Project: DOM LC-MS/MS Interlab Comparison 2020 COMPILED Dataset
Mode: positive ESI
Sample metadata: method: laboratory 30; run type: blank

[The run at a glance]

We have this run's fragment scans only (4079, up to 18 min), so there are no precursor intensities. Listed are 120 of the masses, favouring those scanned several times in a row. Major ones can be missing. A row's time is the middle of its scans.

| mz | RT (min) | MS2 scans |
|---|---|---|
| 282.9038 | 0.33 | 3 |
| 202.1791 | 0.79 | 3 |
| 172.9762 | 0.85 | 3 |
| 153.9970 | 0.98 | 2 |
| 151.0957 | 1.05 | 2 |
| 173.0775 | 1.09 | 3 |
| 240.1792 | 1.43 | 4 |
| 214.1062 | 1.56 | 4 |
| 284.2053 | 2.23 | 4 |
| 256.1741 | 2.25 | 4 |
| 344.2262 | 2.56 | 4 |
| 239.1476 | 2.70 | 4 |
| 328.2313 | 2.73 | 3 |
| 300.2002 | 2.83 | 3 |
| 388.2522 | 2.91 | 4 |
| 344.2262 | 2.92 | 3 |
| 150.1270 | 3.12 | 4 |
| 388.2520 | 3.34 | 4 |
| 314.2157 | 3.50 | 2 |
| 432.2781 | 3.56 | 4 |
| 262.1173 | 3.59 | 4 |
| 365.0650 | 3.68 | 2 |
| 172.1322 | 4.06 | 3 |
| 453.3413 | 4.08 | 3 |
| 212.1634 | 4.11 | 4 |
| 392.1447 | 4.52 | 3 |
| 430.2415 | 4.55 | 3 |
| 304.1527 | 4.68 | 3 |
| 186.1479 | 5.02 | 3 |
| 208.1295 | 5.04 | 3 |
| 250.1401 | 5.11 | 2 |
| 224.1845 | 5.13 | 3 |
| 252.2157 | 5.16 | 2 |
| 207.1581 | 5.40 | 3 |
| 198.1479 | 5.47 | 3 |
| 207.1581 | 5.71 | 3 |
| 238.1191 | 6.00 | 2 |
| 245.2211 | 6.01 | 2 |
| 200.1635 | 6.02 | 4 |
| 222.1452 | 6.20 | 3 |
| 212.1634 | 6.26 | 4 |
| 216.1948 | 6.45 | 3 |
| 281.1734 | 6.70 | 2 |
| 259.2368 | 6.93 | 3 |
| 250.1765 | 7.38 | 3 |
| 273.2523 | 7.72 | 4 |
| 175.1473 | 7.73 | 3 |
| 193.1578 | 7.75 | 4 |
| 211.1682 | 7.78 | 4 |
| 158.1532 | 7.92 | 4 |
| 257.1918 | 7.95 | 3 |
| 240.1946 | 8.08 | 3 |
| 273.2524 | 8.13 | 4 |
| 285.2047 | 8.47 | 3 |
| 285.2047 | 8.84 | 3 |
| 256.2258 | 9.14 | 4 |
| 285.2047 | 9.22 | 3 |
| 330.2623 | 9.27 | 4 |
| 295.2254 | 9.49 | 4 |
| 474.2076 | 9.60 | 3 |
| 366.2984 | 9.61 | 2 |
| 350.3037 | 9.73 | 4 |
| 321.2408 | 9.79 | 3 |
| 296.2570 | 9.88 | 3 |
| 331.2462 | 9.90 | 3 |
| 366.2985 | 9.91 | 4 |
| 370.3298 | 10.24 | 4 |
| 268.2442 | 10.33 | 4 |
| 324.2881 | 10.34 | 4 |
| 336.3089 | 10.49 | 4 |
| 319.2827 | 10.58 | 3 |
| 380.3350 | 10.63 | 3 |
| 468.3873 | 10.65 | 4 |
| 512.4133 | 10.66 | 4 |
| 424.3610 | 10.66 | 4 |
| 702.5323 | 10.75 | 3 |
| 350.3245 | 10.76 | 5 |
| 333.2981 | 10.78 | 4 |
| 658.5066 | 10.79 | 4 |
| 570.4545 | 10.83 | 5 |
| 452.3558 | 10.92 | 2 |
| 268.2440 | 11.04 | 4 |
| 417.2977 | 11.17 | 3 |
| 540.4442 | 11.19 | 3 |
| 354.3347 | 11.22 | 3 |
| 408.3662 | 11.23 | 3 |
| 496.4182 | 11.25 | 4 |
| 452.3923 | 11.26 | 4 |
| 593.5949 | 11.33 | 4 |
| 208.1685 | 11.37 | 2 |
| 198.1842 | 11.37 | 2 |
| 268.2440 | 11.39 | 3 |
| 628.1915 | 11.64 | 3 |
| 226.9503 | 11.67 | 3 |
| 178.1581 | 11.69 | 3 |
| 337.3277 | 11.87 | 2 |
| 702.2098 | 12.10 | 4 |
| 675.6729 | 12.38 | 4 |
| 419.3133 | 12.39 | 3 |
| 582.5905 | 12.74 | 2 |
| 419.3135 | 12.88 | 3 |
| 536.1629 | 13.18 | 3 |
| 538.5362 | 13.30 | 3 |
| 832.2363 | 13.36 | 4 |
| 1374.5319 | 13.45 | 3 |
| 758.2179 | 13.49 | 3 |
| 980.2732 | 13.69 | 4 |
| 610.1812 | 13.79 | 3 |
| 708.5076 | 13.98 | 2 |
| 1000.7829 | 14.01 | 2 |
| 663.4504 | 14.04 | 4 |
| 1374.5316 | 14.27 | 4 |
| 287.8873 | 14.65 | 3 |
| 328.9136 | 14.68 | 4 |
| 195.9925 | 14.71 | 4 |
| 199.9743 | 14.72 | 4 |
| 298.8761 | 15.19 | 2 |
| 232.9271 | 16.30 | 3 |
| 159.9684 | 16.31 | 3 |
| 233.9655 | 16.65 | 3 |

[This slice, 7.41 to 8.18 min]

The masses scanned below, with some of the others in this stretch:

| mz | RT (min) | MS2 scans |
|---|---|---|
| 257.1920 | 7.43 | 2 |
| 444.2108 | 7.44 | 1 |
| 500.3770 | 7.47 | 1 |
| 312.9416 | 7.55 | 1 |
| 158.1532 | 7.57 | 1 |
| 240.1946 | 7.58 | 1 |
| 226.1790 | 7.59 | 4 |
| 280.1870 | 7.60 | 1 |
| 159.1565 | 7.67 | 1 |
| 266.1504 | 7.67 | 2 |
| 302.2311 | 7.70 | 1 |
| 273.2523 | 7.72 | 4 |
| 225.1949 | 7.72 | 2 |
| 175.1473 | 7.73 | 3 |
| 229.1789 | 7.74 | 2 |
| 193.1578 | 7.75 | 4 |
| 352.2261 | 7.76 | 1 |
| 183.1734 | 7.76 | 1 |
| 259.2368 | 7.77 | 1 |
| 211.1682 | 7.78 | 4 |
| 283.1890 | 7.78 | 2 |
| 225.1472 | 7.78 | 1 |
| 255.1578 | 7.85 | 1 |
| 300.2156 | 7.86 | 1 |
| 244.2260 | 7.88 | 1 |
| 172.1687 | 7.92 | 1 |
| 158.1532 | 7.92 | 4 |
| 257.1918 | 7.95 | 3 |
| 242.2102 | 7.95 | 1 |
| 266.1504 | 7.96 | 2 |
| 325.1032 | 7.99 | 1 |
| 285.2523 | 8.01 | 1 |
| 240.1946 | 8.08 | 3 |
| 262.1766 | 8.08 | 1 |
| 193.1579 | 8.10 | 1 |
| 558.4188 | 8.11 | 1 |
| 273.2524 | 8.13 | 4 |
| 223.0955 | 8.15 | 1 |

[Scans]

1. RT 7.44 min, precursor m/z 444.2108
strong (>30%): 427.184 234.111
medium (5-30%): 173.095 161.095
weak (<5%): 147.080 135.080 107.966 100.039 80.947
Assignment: The ion is C23H30N3O6+. Confidence 1.00. Class: Benzene and substituted derivatives.
Fragment ions:
  161.095 C11H13O+
  173.095 C12H13O+
  234.111 C13H16NO3+
  427.184 C23H27N2O6+ (loss of NH3)

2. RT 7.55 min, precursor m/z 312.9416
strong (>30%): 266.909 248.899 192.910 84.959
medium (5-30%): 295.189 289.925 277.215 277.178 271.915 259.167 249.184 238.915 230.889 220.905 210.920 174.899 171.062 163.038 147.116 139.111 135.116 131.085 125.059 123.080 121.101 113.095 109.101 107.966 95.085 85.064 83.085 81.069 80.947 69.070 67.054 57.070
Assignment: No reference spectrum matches. No confident formula. Fragments with one fitting formula: 109.101 C8H13+, 95.085 C7H11+, 85.064 C5H9O+, 83.085 C6H11+, 81.069 C6H9+, 69.070 C5H9+, 67.054 C5H7+, 57.070 C4H9+.

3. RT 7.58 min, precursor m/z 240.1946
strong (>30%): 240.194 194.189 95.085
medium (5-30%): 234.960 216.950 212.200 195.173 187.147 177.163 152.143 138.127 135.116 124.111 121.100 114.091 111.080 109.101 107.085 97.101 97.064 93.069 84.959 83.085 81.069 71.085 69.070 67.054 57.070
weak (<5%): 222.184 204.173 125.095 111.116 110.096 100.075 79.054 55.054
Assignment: The ion is C14H26NO2+. Confidence 1.00.
Fragment ions:
  55.054 C4H7+
  57.070 C4H9+
  67.054 C5H7+
  69.070 C5H9+
  71.085 C5H11+
  79.054 C6H7+
  81.069 C6H9+
  83.085 C6H11+
  93.069 C7H9+
  95.085 C7H11+
  97.064 C6H9O+
  97.101 C7H13+
  100.075 C5H10NO+
  107.085 C8H11+
  109.101 C8H13+
  110.096 C7H12N+
  111.080 C7H11O+
  111.116 C8H15+
  114.091 C6H12NO+
  121.100 C9H13+
  124.111 C8H14N+
  125.095 C8H13O+
  135.116 C10H15+
  138.127 C9H16N+
  152.143 C10H18N+ (loss of C4H8O2)
  177.163 C13H21+ (loss of CH5NO2)
  187.147 C14H19+ (loss of 2 H2O + NH3)
  194.189 C13H24N+ (loss of CH2O2)
  195.173 C13H23O+ (loss of CH3NO)
  204.173 C14H22N+ (loss of 2 H2O)
  212.200 C13H26NO+ (loss of CO)
  222.184 C14H24NO+ (loss of H2O)
  240.194 precursor
Possible structures (probability):
  14-amino-14-oxotetradecanoic acid, NC(=O)CCCCCCCCCCCCC(=O)O as [M+H-H2O]+ (in silico) (11%)
  azacyclopentadecane-2,15-dione, O=C1CCCCCCCCCCCCC(=O)N1 as [M+H]+ (9%)
  13-cyanotridecanoic acid, N#CCCCCCCCCCCCCC(=O)O as [M+H]+ (5%)
  other (75%)

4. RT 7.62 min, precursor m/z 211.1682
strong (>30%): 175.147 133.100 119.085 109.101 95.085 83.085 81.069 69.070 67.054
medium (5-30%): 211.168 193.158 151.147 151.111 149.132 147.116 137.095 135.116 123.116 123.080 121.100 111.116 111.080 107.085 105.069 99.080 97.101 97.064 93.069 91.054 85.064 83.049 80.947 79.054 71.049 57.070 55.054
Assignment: The ion is C13H23O2+. Confidence 1.00.
Fragment ions:
  55.054 C4H7+
  57.070 C4H9+
  67.054 C5H7+
  69.070 C5H9+
  71.049 C4H7O+
  79.054 C6H7+
  81.069 C6H9+
  83.049 C5H7O+
  83.085 C6H11+
  85.064 C5H9O+
  91.054 C7H7+
  93.069 C7H9+
  95.085 C7H11+
  97.064 C6H9O+
  97.101 C7H13+
  99.080 C6H11O+
  105.069 C8H9+
  107.085 C8H11+
  109.101 C8H13+
  111.080 C7H11O+
  111.116 C8H15+
  121.100 C9H13+ (loss of C4H10O2)
  123.080 C8H11O+ (loss of C5H12O)
  123.116 C9H15+ (loss of C4H8O2)
  133.100 C10H13+
  135.116 C10H15+ (loss of C3H8O2)
  137.095 C9H13O+ (loss of C4H10O)
  147.116 C11H15+
  149.132 C11H17+ (loss of C2H6O2)
  151.111 C10H15O+ (loss of C3H8O)
  151.147 C11H19+ (loss of C2H4O2)
  175.147 C13H19+ (loss of 2 H2O)
  193.158 C13H21O+ (loss of H2O)
  211.168 precursor

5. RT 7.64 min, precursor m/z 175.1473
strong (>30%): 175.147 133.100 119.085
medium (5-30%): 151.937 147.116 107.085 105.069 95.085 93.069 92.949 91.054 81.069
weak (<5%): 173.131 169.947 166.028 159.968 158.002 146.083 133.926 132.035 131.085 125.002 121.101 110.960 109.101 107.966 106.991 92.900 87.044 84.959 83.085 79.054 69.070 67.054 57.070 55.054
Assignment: The ion is C13H19+. May be an in-source fragment. Confidence 1.00.
Fragment ions:
  67.054 C5H7+
  69.070 C5H9+
  79.054 C6H7+ (loss of C7H12)
  81.069 C6H9+ (loss of C7H10)
  91.054 C7H7+ (loss of C6H12)
  93.069 C7H9+ (loss of C6H10)
  95.085 C7H11+ (loss of C6H8)
  105.069 C8H9+ (loss of C5H10)
  107.085 C8H11+ (loss of C5H8)
  109.101 C8H13+ (loss of C5H6)
  119.085 C9H11+ (loss of C4H8)
  121.101 C9H13+ (loss of C4H6)
  131.085 C10H11+ (loss of C3H8)
  133.100 C10H13+ (loss of C3H6)
  147.116 C11H15+ (loss of C2H4)
  175.147 precursor

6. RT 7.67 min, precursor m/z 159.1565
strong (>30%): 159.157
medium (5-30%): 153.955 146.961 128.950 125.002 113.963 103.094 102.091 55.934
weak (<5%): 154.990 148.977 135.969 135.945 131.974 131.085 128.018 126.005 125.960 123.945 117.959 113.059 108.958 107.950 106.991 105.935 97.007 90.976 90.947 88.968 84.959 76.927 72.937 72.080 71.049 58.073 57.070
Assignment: The ion is C9H20NO+. What was isolated is the M+1 isotope of that ion.

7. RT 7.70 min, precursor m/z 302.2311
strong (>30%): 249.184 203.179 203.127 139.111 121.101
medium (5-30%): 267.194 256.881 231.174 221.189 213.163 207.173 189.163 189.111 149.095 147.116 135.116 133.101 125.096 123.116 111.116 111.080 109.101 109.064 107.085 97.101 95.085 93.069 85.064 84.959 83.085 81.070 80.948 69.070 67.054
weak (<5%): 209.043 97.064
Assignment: Ion C16H32NO4+, likely [M+NH4]+ of C16H28O4; structure open. Confidence 0.98.
Fragment ions:
  67.054 C5H7+
  69.070 C5H9+
  81.070 C6H9+
  83.085 C6H11+
  85.064 C5H9O+
  93.069 C7H9+
  95.085 C7H11+
  97.064 C6H9O+
  97.101 C7H13+
  107.085 C8H11+
  109.064 C7H9O+
  109.101 C8H13+
  111.080 C7H11O+
  111.116 C8H15+
  121.101 C9H13+
  123.116 C9H15+
  125.096 C8H13O+
  133.101 C10H13+
  135.116 C10H15+
  139.111 C9H15O+
  147.116 C11H15+
  149.095 C10H13O+
  189.111 C9H17O4+
  189.163 C14H21+
  203.127 C10H19O4+ (loss of C6H13N)
  203.179 C15H23+
  207.173 C14H23O+
  213.163 C16H21+
  221.189 C15H25O+
  231.174 C16H23O+
  249.184 C16H25O2+ (loss of 2 H2O + NH3)
  267.194 C16H27O3+ (loss of H2O + NH3)

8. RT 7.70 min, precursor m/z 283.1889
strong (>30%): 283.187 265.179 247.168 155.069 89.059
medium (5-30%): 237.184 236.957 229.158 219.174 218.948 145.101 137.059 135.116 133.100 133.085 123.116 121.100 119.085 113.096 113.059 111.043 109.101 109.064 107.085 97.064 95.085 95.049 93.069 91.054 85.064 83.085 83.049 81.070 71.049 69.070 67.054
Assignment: The ion is C16H27O4+. Confidence 0.99.
Fragment ions:
  67.054 C5H7+
  69.070 C5H9+
  71.049 C4H7O+
  81.070 C6H9+
  83.049 C5H7O+
  83.085 C6H11+
  85.064 C5H9O+
  91.054 C7H7+
  93.069 C7H9+
  95.049 C6H7O+
  95.085 C7H11+
  97.064 C6H9O+
  107.085 C8H11+
  109.064 C7H9O+
  109.101 C8H13+
  111.043 C6H7O2+
  113.059 C6H9O2+
  113.096 C7H13O+
  119.085 C9H11+
  121.100 C9H13+
  123.116 C9H15+
  133.100 C10H13+
  135.116 C10H15+
  137.059 C8H9O2+
  145.101 C11H13+
  155.069 C8H11O3+
  219.174 C15H23O+ (loss of CH2O2 + H2O)
  229.158 C16H21O+ (loss of 3 H2O)
  237.184 C15H25O2+ (loss of CH2O2)
  247.168 C16H23O2+ (loss of 2 H2O)
  265.179 C16H25O3+ (loss of H2O)
  283.187 precursor

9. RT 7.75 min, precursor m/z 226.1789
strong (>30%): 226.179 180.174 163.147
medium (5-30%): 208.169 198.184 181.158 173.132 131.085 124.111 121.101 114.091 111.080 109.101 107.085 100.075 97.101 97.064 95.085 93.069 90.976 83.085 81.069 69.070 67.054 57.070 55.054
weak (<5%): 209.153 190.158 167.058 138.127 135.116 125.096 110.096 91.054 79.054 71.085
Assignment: The ion is C13H24NO2+. Confidence 1.00.
Fragment ions:
  55.054 C4H7+
  57.070 C4H9+
  67.054 C5H7+
  69.070 C5H9+
  71.085 C5H11+
  79.054 C6H7+
  81.069 C6H9+
  83.085 C6H11+
  91.054 C7H7+
  93.069 C7H9+
  95.085 C7H11+
  97.064 C6H9O+
  97.101 C7H13+
  100.075 C5H10NO+
  107.085 C8H11+
  109.101 C8H13+
  110.096 C7H12N+
  111.080 C7H11O+
  114.091 C6H12NO+
  121.101 C9H13+
  124.111 C8H14N+
  125.096 C8H13O+
  131.085 C10H11+
  135.116 C10H15+ (loss of C3H9NO2)
  138.127 C9H16N+ (loss of C4H8O2)
  163.147 C12H19+ (loss of CH5NO2)
  173.132 C13H17+ (loss of 2 H2O + NH3)
  180.174 C12H22N+ (loss of CH2O2)
  181.158 C12H21O+ (loss of CH3NO)
  190.158 C13H20N+ (loss of 2 H2O)
  198.184 C12H24NO+ (loss of CO)
  208.169 C13H22NO+ (loss of H2O)
  209.153 C13H21O2+ (loss of NH3)
  226.179 precursor

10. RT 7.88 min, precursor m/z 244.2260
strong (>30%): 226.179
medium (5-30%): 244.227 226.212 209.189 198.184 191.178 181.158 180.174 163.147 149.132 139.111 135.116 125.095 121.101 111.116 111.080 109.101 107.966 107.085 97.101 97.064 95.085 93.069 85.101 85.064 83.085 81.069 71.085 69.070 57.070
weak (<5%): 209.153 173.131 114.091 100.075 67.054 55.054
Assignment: Ion C14H30NO2+, likely [M+H]+ of C14H29NO2; structure open. Confidence 0.73.
Fragment ions:
  55.054 C4H7+
  57.070 C4H9+
  67.054 C5H7+
  69.070 C5H9+
  71.085 C5H11+
  81.069 C6H9+
  83.085 C6H11+
  85.064 C5H9O+
  85.101 C6H13+
  93.069 C7H9+
  95.085 C7H11+
  97.064 C6H9O+
  97.101 C7H13+
  100.075 C5H10NO+
  107.085 C8H11+
  109.101 C8H13+
  111.080 C7H11O+
  111.116 C8H15+
  114.091 C6H12NO+
  121.101 C9H13+
  125.095 C8H13O+
  149.132 C11H17+
  163.147 C12H19+
  180.174 C12H22N+
  181.158 C12H21O+
  191.178 C14H23+ (loss of 2 H2O + NH3)
  198.184 C12H24NO+ (loss of C2H6O)
  209.189 C14H25O+ (loss of H2O + NH3)
  244.227 precursor

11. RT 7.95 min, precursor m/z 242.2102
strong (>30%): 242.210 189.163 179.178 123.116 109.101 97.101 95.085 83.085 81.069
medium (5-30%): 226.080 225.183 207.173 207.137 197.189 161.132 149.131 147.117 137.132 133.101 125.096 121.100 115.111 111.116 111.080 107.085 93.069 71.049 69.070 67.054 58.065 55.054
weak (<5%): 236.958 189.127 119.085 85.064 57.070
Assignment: The ion is C14H28NO2+. Confidence 1.00.
Fragment ions:
  55.054 C4H7+
  57.070 C4H9+
  58.065 C3H8N+
  67.054 C5H7+
  69.070 C5H9+
  71.049 C4H7O+
  81.069 C6H9+
  83.085 C6H11+
  85.064 C5H9O+
  93.069 C7H9+
  95.085 C7H11+
  97.101 C7H13+
  107.085 C8H11+
  109.101 C8H13+
  111.080 C7H11O+
  111.116 C8H15+
  115.111 C7H15O+
  119.085 C9H11+
  121.100 C9H13+
  123.116 C9H15+
  125.096 C8H13O+
  133.101 C10H13+
  137.132 C10H17+
  147.117 C11H15+
  149.131 C11H17+
  161.132 C12H17+
  179.178 C13H23+ (loss of CH5NO2)
  189.163 C14H21+ (loss of 2 H2O + NH3)
  197.189 C13H25O+ (loss of CH3NO)
  207.173 C14H23O+ (loss of H2O + NH3)
  225.183 C14H25O2+ (loss of NH3)
  242.210 precursor

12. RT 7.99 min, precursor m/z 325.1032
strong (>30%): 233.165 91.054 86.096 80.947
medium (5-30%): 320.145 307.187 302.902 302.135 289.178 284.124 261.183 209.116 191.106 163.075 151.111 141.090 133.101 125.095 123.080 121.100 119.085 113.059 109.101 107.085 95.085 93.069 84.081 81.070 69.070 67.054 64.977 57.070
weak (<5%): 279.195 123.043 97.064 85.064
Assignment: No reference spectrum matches. No confident formula. Fragments with one fitting formula: 151.111 C10H15O+, 133.101 C10H13+, 125.095 C8H13O+, 123.080 C8H11O+, 121.100 C9H13+, 119.085 C9H11+, 113.059 C6H9O2+, 109.101 C8H13+, 107.085 C8H11+, 95.085 C7H11+, 93.069 C7H9+, 91.054 C7H7+, 86.096 C5H12N+, 84.081 C5H10N+, 81.070 C6H9+, 69.070 C5H9+, 67.054 C5H7+, 57.070 C4H9+. Commonly read as 91.054 (benzyl or tropylium), 86.096 (leucine or isoleucine immonium), though other structures fit.

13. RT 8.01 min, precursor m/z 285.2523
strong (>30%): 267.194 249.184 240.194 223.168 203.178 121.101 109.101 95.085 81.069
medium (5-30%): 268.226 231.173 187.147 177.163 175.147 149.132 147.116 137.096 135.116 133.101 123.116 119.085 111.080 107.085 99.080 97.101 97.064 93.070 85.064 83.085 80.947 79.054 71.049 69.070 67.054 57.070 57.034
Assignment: The ion is C16H33N2O2+. This ion alone may not settle the call. Confidence 0.93.
Fragment ions:
  57.034 C3H5O+
  57.070 C4H9+
  67.054 C5H7+
  69.070 C5H9+
  71.049 C4H7O+
  79.054 C6H7+
  81.069 C6H9+
  83.085 C6H11+
  85.064 C5H9O+
  93.070 C7H9+
  95.085 C7H11+
  97.064 C6H9O+
  97.101 C7H13+
  99.080 C6H11O+
  107.085 C8H11+
  109.101 C8H13+
  111.080 C7H11O+
  119.085 C9H11+
  121.101 C9H13+
  123.116 C9H15+
  133.101 C10H13+
  135.116 C10H15+
  137.096 C9H13O+
  147.116 C11H15+
  149.132 C11H17+
  175.147 C13H19+
  177.163 C13H21+
  203.178 C15H23+
  240.194 C14H26NO2+ (loss of C2H7N)
  268.226 C16H30NO2+ (loss of NH3)

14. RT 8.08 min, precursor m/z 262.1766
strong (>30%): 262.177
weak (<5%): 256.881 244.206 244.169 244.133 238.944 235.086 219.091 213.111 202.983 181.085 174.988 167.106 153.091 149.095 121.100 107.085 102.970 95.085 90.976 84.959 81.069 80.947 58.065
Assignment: The ion is C14H25NNaO2+. This ion alone may not settle the call.

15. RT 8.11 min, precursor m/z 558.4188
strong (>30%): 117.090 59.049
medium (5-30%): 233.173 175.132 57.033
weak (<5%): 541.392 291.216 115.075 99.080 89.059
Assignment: [M+NH4]+ of C27H56O10: PPG (9), CC(O)COC(C)COC(C)COC(C)COC(C)COC(C)COC(C)COC(C)COC(C)CO. Confidence 0.97.
Fragment ions:
  57.033 C3H5O+
  59.049 C3H7O+
  115.075 C6H11O2+
  117.090 C6H13O2+
  175.132 C9H19O3+
  233.173 C12H25O4+
Possible structures for C27H56O10 [M+NH4]+ (probability):
  PPG (9), CC(O)COC(C)COC(C)COC(C)COC(C)COC(C)COC(C)COC(C)COC(C)CO (97%)
  other (3%)

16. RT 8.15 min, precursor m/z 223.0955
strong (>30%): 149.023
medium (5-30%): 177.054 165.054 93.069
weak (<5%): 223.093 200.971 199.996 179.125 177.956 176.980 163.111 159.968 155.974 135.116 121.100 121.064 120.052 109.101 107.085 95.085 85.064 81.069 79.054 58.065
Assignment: Likely Diethyl phthalate, CCOC(=O)c1ccccc1C(=O)OCC (C12H14O4, [M+H]+). Confidence 0.89. Class: Benzene and substituted derivatives.
Fragment ions:
  93.069 C7H9+
  121.064 C8H9O+
  149.023 C8H5O3+ (loss of C4H10O)
  165.054 C9H9O3+ (loss of C3H6O)
  177.054 C10H9O3+ (loss of C2H6O)
  223.093 precursor
Possible structures for C12H14O4 [M+H]+ (probability):
  Diethyl phthalate, CCOC(=O)c1ccccc1C(=O)OCC (89%)
  other (11%)

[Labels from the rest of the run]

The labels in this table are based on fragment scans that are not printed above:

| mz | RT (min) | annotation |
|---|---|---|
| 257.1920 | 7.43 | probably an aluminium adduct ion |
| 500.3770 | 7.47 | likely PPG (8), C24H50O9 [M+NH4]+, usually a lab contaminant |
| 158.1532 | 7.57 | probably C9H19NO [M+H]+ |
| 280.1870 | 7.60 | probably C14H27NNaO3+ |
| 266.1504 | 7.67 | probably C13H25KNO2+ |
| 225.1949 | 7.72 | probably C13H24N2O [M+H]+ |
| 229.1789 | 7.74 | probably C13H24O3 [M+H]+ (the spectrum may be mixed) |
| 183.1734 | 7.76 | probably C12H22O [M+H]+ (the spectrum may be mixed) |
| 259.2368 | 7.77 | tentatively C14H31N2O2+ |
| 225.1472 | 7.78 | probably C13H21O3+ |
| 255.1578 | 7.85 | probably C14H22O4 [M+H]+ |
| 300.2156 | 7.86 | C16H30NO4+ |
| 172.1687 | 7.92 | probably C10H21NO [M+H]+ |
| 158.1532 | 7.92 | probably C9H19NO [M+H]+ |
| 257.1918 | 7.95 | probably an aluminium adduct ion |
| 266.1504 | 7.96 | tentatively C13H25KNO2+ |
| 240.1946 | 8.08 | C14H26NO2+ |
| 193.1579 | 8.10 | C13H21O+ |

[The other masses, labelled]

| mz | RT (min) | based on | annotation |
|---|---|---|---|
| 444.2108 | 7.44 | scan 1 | C23H30N3O6+ |
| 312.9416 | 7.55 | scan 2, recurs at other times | unassigned (perhaps background, or a peak's tail) |
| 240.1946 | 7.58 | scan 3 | C14H26NO2+ |
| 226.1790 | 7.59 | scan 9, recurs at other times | C13H24NO2+ (perhaps background, or a peak's tail) |
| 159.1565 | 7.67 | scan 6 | perhaps an isotope peak of C9H20NO+ |
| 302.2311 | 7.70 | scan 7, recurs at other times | probably C16H28O4 [M+NH4]+ (perhaps background, or a peak's tail) |
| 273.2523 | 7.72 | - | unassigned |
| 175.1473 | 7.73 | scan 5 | C13H19+ |
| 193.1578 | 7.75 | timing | probably [M+H-2H2O]+ of the molecule that gives 229.1789 (C13H24O3) |
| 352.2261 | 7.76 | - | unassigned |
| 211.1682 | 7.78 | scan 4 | C13H23O2+ |
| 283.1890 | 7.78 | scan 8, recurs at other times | C16H27O4+ (perhaps background, or a peak's tail) |
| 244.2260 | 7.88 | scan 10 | probably C14H29NO2 [M+H]+ |
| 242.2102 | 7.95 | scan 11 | C14H28NO2+ |
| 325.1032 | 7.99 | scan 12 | unassigned |
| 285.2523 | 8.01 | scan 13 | probably C16H33N2O2+ |
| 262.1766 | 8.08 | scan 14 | probably C14H25NNaO2+ |
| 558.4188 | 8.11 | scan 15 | PPG (9), C27H56O10 [M+NH4]+, usually a lab contaminant |
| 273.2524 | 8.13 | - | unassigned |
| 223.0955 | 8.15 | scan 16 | likely Diethyl phthalate, C12H14O4 [M+H]+, usually a lab contaminant |

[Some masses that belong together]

- At 7.74 min, 2 masses probably come from one molecule, C13H24O3: 229.1789 [M+H]+ and 193.1578 [M+H-2H2O]+.